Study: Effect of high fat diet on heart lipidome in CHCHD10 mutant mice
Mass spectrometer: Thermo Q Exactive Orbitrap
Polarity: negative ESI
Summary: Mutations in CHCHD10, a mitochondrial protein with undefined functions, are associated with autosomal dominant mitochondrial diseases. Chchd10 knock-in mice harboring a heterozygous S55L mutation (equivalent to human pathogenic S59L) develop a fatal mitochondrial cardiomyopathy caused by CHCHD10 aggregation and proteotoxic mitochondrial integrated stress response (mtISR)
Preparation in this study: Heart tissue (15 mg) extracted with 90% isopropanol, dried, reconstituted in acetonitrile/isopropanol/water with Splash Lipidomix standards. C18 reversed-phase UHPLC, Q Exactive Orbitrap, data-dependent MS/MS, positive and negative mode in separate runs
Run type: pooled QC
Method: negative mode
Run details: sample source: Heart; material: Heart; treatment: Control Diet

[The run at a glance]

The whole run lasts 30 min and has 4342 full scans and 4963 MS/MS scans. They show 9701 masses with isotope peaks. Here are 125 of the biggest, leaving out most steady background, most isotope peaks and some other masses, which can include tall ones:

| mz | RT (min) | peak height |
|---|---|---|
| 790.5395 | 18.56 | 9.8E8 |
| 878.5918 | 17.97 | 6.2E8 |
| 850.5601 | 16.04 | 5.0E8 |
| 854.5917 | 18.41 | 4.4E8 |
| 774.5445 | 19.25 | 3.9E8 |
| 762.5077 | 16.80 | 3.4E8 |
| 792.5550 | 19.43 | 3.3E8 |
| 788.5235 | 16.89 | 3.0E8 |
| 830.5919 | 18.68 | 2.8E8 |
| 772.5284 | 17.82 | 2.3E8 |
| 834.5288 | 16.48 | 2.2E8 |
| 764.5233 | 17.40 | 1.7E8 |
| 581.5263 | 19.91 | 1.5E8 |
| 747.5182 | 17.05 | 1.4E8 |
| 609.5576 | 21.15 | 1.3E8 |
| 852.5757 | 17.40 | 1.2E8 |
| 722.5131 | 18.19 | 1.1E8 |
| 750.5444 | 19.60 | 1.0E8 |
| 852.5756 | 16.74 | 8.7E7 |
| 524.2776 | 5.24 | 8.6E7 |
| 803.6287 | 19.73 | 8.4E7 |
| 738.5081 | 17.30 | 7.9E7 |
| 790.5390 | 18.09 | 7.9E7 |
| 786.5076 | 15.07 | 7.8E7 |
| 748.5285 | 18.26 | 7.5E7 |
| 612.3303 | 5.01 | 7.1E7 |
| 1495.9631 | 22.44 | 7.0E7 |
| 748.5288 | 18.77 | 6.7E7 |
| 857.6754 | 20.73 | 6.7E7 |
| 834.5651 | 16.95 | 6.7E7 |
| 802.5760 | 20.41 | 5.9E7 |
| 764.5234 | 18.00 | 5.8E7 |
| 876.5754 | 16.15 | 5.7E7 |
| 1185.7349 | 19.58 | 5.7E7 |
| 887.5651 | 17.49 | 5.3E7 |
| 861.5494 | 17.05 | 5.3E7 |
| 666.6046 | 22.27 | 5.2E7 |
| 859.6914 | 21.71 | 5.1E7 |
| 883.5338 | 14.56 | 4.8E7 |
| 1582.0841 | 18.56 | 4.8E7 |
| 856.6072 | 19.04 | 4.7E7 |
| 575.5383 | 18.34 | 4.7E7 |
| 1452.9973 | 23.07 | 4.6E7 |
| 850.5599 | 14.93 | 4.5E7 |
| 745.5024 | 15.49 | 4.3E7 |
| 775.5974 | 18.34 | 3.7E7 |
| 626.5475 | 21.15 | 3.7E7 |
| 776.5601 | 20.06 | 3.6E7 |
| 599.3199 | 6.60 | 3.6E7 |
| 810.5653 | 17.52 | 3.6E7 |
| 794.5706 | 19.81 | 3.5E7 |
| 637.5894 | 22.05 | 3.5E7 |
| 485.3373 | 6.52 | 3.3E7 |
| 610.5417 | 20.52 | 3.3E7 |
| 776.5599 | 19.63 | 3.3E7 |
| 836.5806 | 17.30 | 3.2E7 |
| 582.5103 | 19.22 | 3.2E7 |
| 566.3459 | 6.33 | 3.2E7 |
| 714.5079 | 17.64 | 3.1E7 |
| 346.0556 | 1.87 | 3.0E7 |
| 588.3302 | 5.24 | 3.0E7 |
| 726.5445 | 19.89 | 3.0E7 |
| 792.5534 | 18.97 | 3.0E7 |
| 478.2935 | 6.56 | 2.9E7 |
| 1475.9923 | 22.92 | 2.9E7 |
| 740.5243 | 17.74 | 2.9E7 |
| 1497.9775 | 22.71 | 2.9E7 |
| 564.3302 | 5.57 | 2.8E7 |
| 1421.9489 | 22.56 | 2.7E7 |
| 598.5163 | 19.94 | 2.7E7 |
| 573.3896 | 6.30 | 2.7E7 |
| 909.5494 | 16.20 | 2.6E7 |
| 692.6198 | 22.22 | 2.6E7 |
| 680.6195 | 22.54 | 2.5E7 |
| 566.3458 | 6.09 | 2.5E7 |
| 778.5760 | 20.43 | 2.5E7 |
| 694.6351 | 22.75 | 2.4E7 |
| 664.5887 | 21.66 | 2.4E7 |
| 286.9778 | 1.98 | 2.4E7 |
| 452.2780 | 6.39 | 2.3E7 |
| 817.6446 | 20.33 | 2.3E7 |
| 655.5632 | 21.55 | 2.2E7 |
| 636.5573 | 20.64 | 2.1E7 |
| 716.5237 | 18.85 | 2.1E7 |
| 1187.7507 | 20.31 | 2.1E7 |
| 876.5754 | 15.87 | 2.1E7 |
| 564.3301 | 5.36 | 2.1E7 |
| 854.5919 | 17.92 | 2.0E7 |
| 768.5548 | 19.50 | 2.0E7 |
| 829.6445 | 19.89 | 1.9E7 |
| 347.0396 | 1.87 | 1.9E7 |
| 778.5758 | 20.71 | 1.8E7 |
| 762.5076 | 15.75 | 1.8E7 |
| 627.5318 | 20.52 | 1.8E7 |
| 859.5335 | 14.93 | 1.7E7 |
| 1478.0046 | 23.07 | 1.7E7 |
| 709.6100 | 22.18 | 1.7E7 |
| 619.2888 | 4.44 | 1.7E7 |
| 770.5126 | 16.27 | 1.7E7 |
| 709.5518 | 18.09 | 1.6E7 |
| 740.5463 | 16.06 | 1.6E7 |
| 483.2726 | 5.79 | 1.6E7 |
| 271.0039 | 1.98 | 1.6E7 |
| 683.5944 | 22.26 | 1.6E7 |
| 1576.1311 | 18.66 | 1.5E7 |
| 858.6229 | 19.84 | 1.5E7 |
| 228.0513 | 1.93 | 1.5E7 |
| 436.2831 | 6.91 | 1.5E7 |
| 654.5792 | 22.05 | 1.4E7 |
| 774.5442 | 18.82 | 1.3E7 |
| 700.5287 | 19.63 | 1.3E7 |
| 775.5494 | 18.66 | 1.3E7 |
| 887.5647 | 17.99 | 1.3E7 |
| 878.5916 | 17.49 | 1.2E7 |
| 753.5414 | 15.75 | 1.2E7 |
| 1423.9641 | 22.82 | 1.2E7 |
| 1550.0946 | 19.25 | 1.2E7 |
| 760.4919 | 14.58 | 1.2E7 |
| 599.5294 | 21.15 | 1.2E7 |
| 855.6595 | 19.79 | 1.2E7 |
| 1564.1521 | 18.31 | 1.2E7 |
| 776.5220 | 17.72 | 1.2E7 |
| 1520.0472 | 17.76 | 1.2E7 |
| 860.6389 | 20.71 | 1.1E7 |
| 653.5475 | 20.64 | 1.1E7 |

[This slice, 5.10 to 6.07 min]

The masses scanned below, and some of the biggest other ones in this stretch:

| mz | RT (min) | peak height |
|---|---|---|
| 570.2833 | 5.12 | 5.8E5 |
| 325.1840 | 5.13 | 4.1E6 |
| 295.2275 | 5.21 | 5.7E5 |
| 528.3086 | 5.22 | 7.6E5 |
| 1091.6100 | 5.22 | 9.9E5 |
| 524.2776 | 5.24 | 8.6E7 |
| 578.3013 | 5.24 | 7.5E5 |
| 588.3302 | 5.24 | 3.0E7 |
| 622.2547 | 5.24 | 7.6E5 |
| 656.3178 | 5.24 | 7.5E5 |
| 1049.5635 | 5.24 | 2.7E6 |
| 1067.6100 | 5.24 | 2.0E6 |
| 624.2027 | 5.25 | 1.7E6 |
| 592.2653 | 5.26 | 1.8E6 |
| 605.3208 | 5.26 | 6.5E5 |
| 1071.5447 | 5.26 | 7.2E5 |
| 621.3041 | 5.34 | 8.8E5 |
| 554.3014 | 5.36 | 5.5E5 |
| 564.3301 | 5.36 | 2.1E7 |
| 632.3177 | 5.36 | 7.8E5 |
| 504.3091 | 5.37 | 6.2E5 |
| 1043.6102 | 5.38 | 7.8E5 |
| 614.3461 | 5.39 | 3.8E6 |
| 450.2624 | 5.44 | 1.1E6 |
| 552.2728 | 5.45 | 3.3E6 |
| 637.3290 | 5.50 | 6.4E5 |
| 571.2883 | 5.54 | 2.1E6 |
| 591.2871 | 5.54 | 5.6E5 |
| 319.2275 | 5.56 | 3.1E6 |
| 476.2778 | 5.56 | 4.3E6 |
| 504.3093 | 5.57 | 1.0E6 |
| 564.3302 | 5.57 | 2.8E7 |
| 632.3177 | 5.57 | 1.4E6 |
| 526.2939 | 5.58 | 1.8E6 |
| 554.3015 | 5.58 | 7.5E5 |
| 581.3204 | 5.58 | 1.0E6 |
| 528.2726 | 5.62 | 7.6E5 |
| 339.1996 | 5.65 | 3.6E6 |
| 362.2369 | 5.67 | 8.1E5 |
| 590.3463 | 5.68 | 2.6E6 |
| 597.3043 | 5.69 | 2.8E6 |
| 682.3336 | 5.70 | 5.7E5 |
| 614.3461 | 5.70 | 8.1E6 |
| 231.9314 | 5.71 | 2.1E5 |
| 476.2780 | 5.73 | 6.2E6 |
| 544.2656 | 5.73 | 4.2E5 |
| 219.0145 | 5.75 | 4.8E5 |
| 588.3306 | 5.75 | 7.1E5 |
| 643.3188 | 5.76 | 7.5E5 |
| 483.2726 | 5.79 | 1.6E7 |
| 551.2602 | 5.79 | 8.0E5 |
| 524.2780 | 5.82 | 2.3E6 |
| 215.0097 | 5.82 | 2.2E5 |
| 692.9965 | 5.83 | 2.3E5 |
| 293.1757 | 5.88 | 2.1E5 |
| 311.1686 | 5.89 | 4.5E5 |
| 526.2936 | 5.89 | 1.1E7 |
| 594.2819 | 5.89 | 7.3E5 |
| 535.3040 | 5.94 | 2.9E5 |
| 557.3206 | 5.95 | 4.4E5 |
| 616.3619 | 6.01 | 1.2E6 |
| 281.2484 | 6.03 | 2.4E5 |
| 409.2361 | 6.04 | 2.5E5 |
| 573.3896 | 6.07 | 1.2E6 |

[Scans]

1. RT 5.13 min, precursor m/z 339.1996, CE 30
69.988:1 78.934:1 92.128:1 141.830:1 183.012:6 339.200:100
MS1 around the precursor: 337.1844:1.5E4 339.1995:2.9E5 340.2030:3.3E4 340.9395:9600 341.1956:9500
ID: Ranked ion formulas (unconfirmed): C19H31O3S- 0.46. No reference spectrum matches.

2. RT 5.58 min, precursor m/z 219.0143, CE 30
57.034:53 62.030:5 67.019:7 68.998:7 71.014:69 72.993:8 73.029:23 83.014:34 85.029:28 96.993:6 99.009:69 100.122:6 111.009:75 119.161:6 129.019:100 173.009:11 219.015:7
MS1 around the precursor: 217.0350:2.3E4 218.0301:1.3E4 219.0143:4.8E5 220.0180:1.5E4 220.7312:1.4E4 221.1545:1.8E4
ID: Assigned ions: 129.019 C5H5O4-, 111.009 C5H3O3-, 99.009 C4H3O3-, 71.014 C3H3O2-. Ion formula C7H7O8-; adduct and structure open. Estimated probability 0.99.

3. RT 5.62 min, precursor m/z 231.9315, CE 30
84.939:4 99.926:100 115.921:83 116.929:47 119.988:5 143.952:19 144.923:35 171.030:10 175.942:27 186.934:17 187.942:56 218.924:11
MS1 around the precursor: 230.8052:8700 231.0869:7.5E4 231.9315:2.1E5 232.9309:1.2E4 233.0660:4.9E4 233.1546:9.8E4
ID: Reads as inorganic or metal-containing ion. Estimated probability 0.80.

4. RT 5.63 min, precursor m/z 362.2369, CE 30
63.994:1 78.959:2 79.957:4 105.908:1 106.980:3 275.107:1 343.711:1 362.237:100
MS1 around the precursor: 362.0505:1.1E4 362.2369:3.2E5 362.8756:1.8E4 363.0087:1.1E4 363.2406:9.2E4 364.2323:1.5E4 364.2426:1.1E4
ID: Tentatively Tau-C16:0, CCCCCCCCCCCCCCCC(=O)NCCS(=O)(=O)O or a related isomer (C18H37NO4S, [M-H]-). Estimated probability 0.51.

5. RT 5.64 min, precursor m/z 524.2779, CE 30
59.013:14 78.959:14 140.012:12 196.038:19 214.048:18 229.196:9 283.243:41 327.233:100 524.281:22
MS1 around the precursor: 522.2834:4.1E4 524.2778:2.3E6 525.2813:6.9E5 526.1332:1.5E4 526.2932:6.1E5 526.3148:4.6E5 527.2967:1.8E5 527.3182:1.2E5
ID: [M-H]- of LPE 22:6, C27H44NO7P (rule-based lipid annotation). Double-bond position and branching are not determined.

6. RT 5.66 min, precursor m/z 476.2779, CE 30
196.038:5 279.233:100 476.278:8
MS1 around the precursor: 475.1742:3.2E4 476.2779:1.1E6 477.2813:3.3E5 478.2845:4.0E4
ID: Fragment formulas: 279.233 C18H31O2-, 196.038 C5H11NO5P-. LPE 18:2, C23H44NO7P, [M-H]-; lysophosphatidylethanolamine by its class-specific fragments. The chain is known only by its carbons and double bonds.

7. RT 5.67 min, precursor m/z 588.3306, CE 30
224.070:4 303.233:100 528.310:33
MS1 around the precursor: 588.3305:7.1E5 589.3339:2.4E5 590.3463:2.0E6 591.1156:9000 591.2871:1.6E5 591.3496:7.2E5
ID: Assigned ions: 528.310 C27H47NO7P-, 303.233 C20H31O2-. LPC 20:4, C28H50NO7P, [M+HCOO]-; lysophosphatidylcholine by its class-specific fragments. The chain is known only by its carbons and double bonds.

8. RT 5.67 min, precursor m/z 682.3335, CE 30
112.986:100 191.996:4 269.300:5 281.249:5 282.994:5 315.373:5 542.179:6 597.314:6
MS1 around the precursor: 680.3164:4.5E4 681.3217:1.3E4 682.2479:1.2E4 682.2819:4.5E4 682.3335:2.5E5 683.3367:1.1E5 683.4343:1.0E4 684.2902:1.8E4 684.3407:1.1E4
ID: Tentative composition C32H54NNaO11P-. This ion alone may not settle the call. Estimated probability 0.56.

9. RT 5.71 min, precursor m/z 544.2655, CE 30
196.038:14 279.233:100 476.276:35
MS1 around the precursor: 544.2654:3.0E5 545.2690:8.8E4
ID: Comes out with scan 6, and together they fit one molecule, C23H44NO7P, as [M-H]- there and [M-H+HCOONa]- here. Likely the lipid LPE 18:2 (C23H44NO7P, [M-H+HCOONa]-). This ion alone may not settle the call. Estimated probability 0.77.

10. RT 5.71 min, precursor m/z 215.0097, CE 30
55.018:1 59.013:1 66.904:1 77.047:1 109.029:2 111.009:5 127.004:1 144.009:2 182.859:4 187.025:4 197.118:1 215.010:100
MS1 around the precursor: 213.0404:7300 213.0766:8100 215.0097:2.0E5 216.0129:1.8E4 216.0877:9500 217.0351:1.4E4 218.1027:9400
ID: Tentative composition C10H3N2O4-. A better scan would help confirm this.

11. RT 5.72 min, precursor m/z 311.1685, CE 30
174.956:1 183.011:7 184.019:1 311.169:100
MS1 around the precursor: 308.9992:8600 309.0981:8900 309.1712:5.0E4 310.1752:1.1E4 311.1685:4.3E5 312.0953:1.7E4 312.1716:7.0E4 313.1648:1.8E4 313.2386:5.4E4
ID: Likely formula C17H28O3S ([M-H]-, ion C17H27O3S-). Estimated probability 0.77.
Structure candidates for C17H28O3S [M-H]-, most likely first:
4-undecan-3-ylbenzenesulfonic acid, CCCCCCCCC(CC)c1ccc(S(=O)(=O)O)cc1: 26%
4-undecylbenzenesulfonic acid, CCCCCCCCCCCc1ccc(S(=O)(=O)O)cc1: 9%
C11-LAS, CCCCCCC(CCCC)c1ccc(S(=O)(=O)O)cc1: 6%
none of these: 59%

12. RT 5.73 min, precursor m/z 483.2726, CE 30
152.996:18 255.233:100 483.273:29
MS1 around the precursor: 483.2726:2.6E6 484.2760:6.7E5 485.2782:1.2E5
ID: Fragment formulas: 255.233 C16H31O2-, 152.996 C3H6O5P-. A weak lead: LPG 16:0, C22H45O9P, [M-H]-. Estimated probability 0.65.

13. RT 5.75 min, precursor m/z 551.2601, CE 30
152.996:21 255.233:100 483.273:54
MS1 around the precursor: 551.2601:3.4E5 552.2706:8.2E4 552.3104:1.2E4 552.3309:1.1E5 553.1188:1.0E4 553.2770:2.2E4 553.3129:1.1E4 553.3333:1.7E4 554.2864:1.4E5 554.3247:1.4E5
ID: Comes out with scan 12, and together they fit one molecule, C22H45O9P, as [M-H]- there and [M-H+HCOONa]- here. Likely the lipid LPG 16:0 (C22H45O9P, [M-H+HCOONa]-). This ion alone may not settle the call. Estimated probability 0.72.

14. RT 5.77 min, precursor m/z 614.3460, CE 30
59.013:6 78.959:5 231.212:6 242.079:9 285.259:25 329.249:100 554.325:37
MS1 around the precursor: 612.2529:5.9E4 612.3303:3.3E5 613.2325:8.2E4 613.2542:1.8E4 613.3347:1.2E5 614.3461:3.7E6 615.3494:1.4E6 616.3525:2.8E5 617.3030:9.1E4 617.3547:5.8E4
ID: lysophosphatidylcholine; LPC 22:5; C30H52NO7P; [M+HCOO]-.

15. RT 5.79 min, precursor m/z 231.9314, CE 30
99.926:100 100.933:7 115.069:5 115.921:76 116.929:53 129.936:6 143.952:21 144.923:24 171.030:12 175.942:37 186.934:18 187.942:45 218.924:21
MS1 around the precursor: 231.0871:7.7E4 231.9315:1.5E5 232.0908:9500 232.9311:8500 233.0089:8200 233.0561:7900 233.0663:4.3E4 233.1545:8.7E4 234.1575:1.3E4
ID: Reads as inorganic or metal-containing ion. Estimated probability 0.80.

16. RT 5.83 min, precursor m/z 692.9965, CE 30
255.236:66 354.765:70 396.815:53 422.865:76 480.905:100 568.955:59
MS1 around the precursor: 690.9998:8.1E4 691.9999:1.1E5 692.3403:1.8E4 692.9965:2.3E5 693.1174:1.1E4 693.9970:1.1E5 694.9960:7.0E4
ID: Reads as inorganic or metal-containing ion. Estimated probability 0.80.

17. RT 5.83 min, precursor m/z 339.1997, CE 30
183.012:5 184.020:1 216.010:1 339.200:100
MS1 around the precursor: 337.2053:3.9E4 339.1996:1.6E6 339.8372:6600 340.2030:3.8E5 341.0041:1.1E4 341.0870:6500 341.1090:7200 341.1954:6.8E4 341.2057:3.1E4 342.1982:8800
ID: Tentative composition C19H31O3S-. Estimated probability 0.53.
Structure candidates for C19H32O3S [M-H]-, most likely first:
4-tridecan-3-ylbenzenesulfonic acid, CCCCCCCCCCC(CC)c1ccc(S(=O)(=O)O)cc1: 13%
4-(5-methyldodecan-3-yl)benzenesulfonic acid, CCCCCCCC(C)CC(CC)c1ccc(S(=O)(=O)O)cc1: 4%
4-tridecylbenzenesulfonic acid, CCCCCCCCCCCCCc1ccc(S(=O)(=O)O)cc1: 3%
none of these: 80%

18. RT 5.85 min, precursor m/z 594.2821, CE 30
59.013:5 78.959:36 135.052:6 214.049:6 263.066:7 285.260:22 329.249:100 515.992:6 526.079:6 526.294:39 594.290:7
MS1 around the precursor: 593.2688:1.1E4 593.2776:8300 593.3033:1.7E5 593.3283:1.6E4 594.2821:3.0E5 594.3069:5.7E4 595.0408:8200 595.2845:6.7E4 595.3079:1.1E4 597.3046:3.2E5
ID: Formula: undetermined. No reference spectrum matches.

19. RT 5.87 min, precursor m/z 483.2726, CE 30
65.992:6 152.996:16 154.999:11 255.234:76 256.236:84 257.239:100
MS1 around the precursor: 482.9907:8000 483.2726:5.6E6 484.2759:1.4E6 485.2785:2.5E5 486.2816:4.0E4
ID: Appears at about the same time as scan 13, and the two masses fit one molecule, C22H45O9P, as [M-H+HCOONa]- there and [M-H]- here. Assigned ions: 255.234 C16H31O2-, 152.996 C3H6O5P-. Likely the lipid LPG 16:0 (C22H45O9P, [M-H]-). Estimated probability 0.77.

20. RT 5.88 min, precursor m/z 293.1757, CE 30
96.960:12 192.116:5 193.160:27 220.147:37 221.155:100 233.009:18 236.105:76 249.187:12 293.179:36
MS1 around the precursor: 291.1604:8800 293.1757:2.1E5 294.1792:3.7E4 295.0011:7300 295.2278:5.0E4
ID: Losses from the precursor: CO2 to 249.187. Fragment formulas: 221.155 C14H21O2-, 193.160 C13H21O-. Likely CC(C)(C)C1=CC(O)(CCC(=O)O)C=C(C(C)(C)C)C1=O or a close isomer (C17H26O4, [M-H]-). Estimated probability 0.82. Class: Prenol lipids.
Structure candidates for C17H26O4 [M-H]-, most likely first:
CC(C)(C)C1=CC(O)(CCC(=O)O)C=C(C(C)(C)C)C1=O: 44%
none of these: 56%

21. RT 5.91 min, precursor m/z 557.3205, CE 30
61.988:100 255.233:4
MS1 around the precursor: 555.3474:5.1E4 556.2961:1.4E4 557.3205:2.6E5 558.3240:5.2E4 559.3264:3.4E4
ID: Ion formula C26H52ClNO7P-; adduct and structure open. Estimated probability 0.95. Class: Glycerophospholipids. The selected precursor is its M+1 isotope peak.

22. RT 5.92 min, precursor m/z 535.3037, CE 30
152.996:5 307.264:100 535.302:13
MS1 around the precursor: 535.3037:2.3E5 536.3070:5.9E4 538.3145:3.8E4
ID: Peaks explained: 307.264 C20H35O2-, 152.996 C3H6O5P-. A weak lead: LPG 20:2, C26H49O9P, [M-H]-. Estimated probability 0.51.

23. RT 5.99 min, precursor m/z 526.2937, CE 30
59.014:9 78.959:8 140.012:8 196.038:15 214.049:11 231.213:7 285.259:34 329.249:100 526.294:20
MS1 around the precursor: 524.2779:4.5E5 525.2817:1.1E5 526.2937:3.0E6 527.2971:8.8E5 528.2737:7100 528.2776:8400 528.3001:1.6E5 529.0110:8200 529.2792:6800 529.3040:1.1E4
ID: Fragments: 329.249 C22H33O2-, 285.259 C21H33-, 196.038 C5H11NO5P-. Lipid: LPE 22:5 (C27H46NO7P, [M-H]-).

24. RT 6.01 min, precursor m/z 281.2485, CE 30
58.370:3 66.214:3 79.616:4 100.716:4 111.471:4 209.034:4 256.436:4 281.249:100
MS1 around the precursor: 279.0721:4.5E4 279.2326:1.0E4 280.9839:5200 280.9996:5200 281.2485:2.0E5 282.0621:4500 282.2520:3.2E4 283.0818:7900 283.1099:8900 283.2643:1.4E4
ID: Ion formula C18H33O2-; adduct and structure open. A better scan would help confirm this.

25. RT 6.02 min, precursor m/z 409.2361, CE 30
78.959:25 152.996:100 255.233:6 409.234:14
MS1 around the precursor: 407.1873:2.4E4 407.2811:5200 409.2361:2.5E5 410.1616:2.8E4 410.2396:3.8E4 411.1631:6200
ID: Fragments: 255.233 C16H31O2-, 152.996 C3H6O5P-, 78.959 O3P-. Likely the lipid LPA 16:0 (C19H39O7P, [M-H]-). Estimated probability 0.73.

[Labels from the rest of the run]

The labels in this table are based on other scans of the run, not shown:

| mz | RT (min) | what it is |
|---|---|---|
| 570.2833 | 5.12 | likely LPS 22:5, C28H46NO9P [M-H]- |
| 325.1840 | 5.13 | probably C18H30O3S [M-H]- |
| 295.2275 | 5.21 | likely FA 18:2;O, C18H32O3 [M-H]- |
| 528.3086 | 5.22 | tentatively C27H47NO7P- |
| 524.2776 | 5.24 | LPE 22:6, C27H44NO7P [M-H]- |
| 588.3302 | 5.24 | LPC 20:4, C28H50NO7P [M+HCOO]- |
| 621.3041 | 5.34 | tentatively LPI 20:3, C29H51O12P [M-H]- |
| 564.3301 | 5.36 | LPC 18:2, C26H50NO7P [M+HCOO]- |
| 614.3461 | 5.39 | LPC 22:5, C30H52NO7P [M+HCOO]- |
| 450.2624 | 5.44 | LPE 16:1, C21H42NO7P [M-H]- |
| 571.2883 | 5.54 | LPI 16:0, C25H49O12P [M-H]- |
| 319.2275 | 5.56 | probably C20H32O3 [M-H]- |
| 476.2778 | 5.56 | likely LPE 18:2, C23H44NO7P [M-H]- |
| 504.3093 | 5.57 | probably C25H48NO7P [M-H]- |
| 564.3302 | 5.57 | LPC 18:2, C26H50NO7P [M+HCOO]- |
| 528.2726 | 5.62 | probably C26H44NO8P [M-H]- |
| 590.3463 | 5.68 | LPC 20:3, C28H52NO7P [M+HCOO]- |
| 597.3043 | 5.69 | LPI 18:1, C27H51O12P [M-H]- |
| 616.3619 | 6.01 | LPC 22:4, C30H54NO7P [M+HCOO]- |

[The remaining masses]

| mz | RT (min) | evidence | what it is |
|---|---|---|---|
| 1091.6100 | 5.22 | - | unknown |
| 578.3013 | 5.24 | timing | probably [M+Cl]- of the molecule that gives 588.3302 (LPC 20:4) |
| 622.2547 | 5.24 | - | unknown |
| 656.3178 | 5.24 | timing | probably [M+HCOO+HCOONa]- of the molecule that gives 588.3302 (LPC 20:4) |
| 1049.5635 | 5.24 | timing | probably [2M-H]- of the molecule that gives 524.2776 (LPE 22:6) |
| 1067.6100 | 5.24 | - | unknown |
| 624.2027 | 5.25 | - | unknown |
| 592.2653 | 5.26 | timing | probably [M-H+HCOONa]- of the molecule that gives 524.2776 (LPE 22:6) |
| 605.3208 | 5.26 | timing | probably [M+NO3]- of the molecule that gives 588.3302 (LPC 20:4) |
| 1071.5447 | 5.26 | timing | probably [2M+Na-2H]- of the molecule that gives 524.2776 (LPE 22:6) |
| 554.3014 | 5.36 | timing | probably [M+Cl]- of the molecule that gives 564.3301 (LPC 18:2) |
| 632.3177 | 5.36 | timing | probably [M+HCOO+HCOONa]- of the molecule that gives 564.3301 (LPC 18:2) |
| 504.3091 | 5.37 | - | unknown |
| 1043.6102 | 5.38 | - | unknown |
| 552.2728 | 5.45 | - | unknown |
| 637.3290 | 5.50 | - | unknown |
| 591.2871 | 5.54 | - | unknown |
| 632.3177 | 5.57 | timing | probably [M+HCOO+HCOONa]- of the molecule that gives 564.3302 (LPC 18:2) |
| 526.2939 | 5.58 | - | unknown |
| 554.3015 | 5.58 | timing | probably [M+Cl]- of the molecule that gives 564.3302 (LPC 18:2) |
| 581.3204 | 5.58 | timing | probably [M+NO3]- of the molecule that gives 564.3302 (LPC 18:2) |
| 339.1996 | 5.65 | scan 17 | tentatively C19H31O3S- |
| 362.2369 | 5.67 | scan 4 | tentatively Tau-C16:0 or an isomer, C18H37NO4S [M-H]- |
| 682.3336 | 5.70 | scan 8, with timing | probably [M+HCOO+HCOONa]- of the molecule that gives 614.3461 (LPC 22:5) |
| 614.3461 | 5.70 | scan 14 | LPC 22:5, C30H52NO7P [M+HCOO]- |
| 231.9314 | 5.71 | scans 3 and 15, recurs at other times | probably an inorganic or metal-containing ion (perhaps background, or a peak's tail) |
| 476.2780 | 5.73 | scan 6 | LPE 18:2, C23H44NO7P [M-H]- |
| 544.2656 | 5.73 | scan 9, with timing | probably [M-H+HCOONa]- of the molecule that gives 476.2780 (LPE 18:2) |
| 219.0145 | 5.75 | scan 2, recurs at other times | C7H7O8- (perhaps background, or a peak's tail) |
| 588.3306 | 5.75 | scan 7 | LPC 20:4, C28H50NO7P [M+HCOO]- |
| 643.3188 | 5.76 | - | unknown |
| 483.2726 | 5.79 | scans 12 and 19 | likely LPG 16:0, C22H45O9P [M-H]- |
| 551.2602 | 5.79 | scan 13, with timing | probably [M-H+HCOONa]- of the molecule that gives 483.2726 (likely LPG 16:0) |
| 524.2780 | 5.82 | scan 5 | LPE 22:6, C27H44NO7P [M-H]- |
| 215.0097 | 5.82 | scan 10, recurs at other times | tentatively C10H3N2O4- (perhaps background, or a peak's tail) |
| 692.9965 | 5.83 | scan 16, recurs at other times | probably an inorganic or metal-containing ion (perhaps background, or a peak's tail) |
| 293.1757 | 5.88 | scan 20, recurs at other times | likely CC(C)(C)C1=CC(O)(CCC(=O)O)C=C(C(C)(C)C)C1=O or an isomer, C17H26O4 [M-H]-, usually a lab contaminant (perhaps background, or a peak's tail) |
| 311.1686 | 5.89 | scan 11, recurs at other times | probably C17H28O3S [M-H]- (perhaps background, or a peak's tail) |
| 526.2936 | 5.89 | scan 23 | LPE 22:5, C27H46NO7P [M-H]- |
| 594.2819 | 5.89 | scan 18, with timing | probably [M-H+HCOONa]- of the molecule that gives 526.2936 (LPE 22:5) |
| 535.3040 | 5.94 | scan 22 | tentatively LPG 20:2, C26H49O9P [M-H]- |
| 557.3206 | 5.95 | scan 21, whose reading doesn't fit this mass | unknown |
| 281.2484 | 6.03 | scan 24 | probably C18H33O2- |
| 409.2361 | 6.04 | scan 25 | likely LPA 16:0, C19H39O7P [M-H]- |
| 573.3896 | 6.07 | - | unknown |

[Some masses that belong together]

- At 5.24 min, 4 masses probably come from one molecule, LPE 22:6 (C27H44NO7P): 524.2776 [M-H]-, 592.2653 [M-H+HCOONa]-, 1049.5635 [2M-H]- and 1071.5447 [2M+Na-2H]-.
- At 5.24 min, 4 masses probably come from one molecule, LPC 20:4 (C28H50NO7P): 588.3302 [M+HCOO]-, 578.3013 [M+Cl]-, 605.3208 [M+NO3]- and 656.3178 [M+HCOO+HCOONa]-.
- At 5.36 min, 3 masses probably come from one molecule, LPC 18:2 (C26H50NO7P): 564.3301 [M+HCOO]-, 554.3014 [M+Cl]- and 632.3177 [M+HCOO+HCOONa]-.
- At 5.57 min, 4 masses probably come from one molecule, LPC 18:2 (C26H50NO7P): 564.3302 [M+HCOO]-, 554.3015 [M+Cl]-, 581.3204 [M+NO3]- and 632.3177 [M+HCOO+HCOONa]-.
- At 5.70 min, 2 masses probably come from one molecule, LPC 22:5 (C30H52NO7P): 614.3461 [M+HCOO]- and 682.3336 [M+HCOO+HCOONa]-.
- At 5.73 min, 2 masses probably come from one molecule, LPE 18:2 (C23H44NO7P): 476.2780 [M-H]- and 544.2656 [M-H+HCOONa]-.
- At 5.79 min, 2 masses probably come from one molecule, likely LPG 16:0 (C22H45O9P): 483.2726 [M-H]- and 551.2602 [M-H+HCOONa]-.
- At 5.89 min, 2 masses probably come from one molecule, LPE 22:5 (C27H46NO7P): 526.2936 [M-H]- and 594.2819 [M-H+HCOONa]-.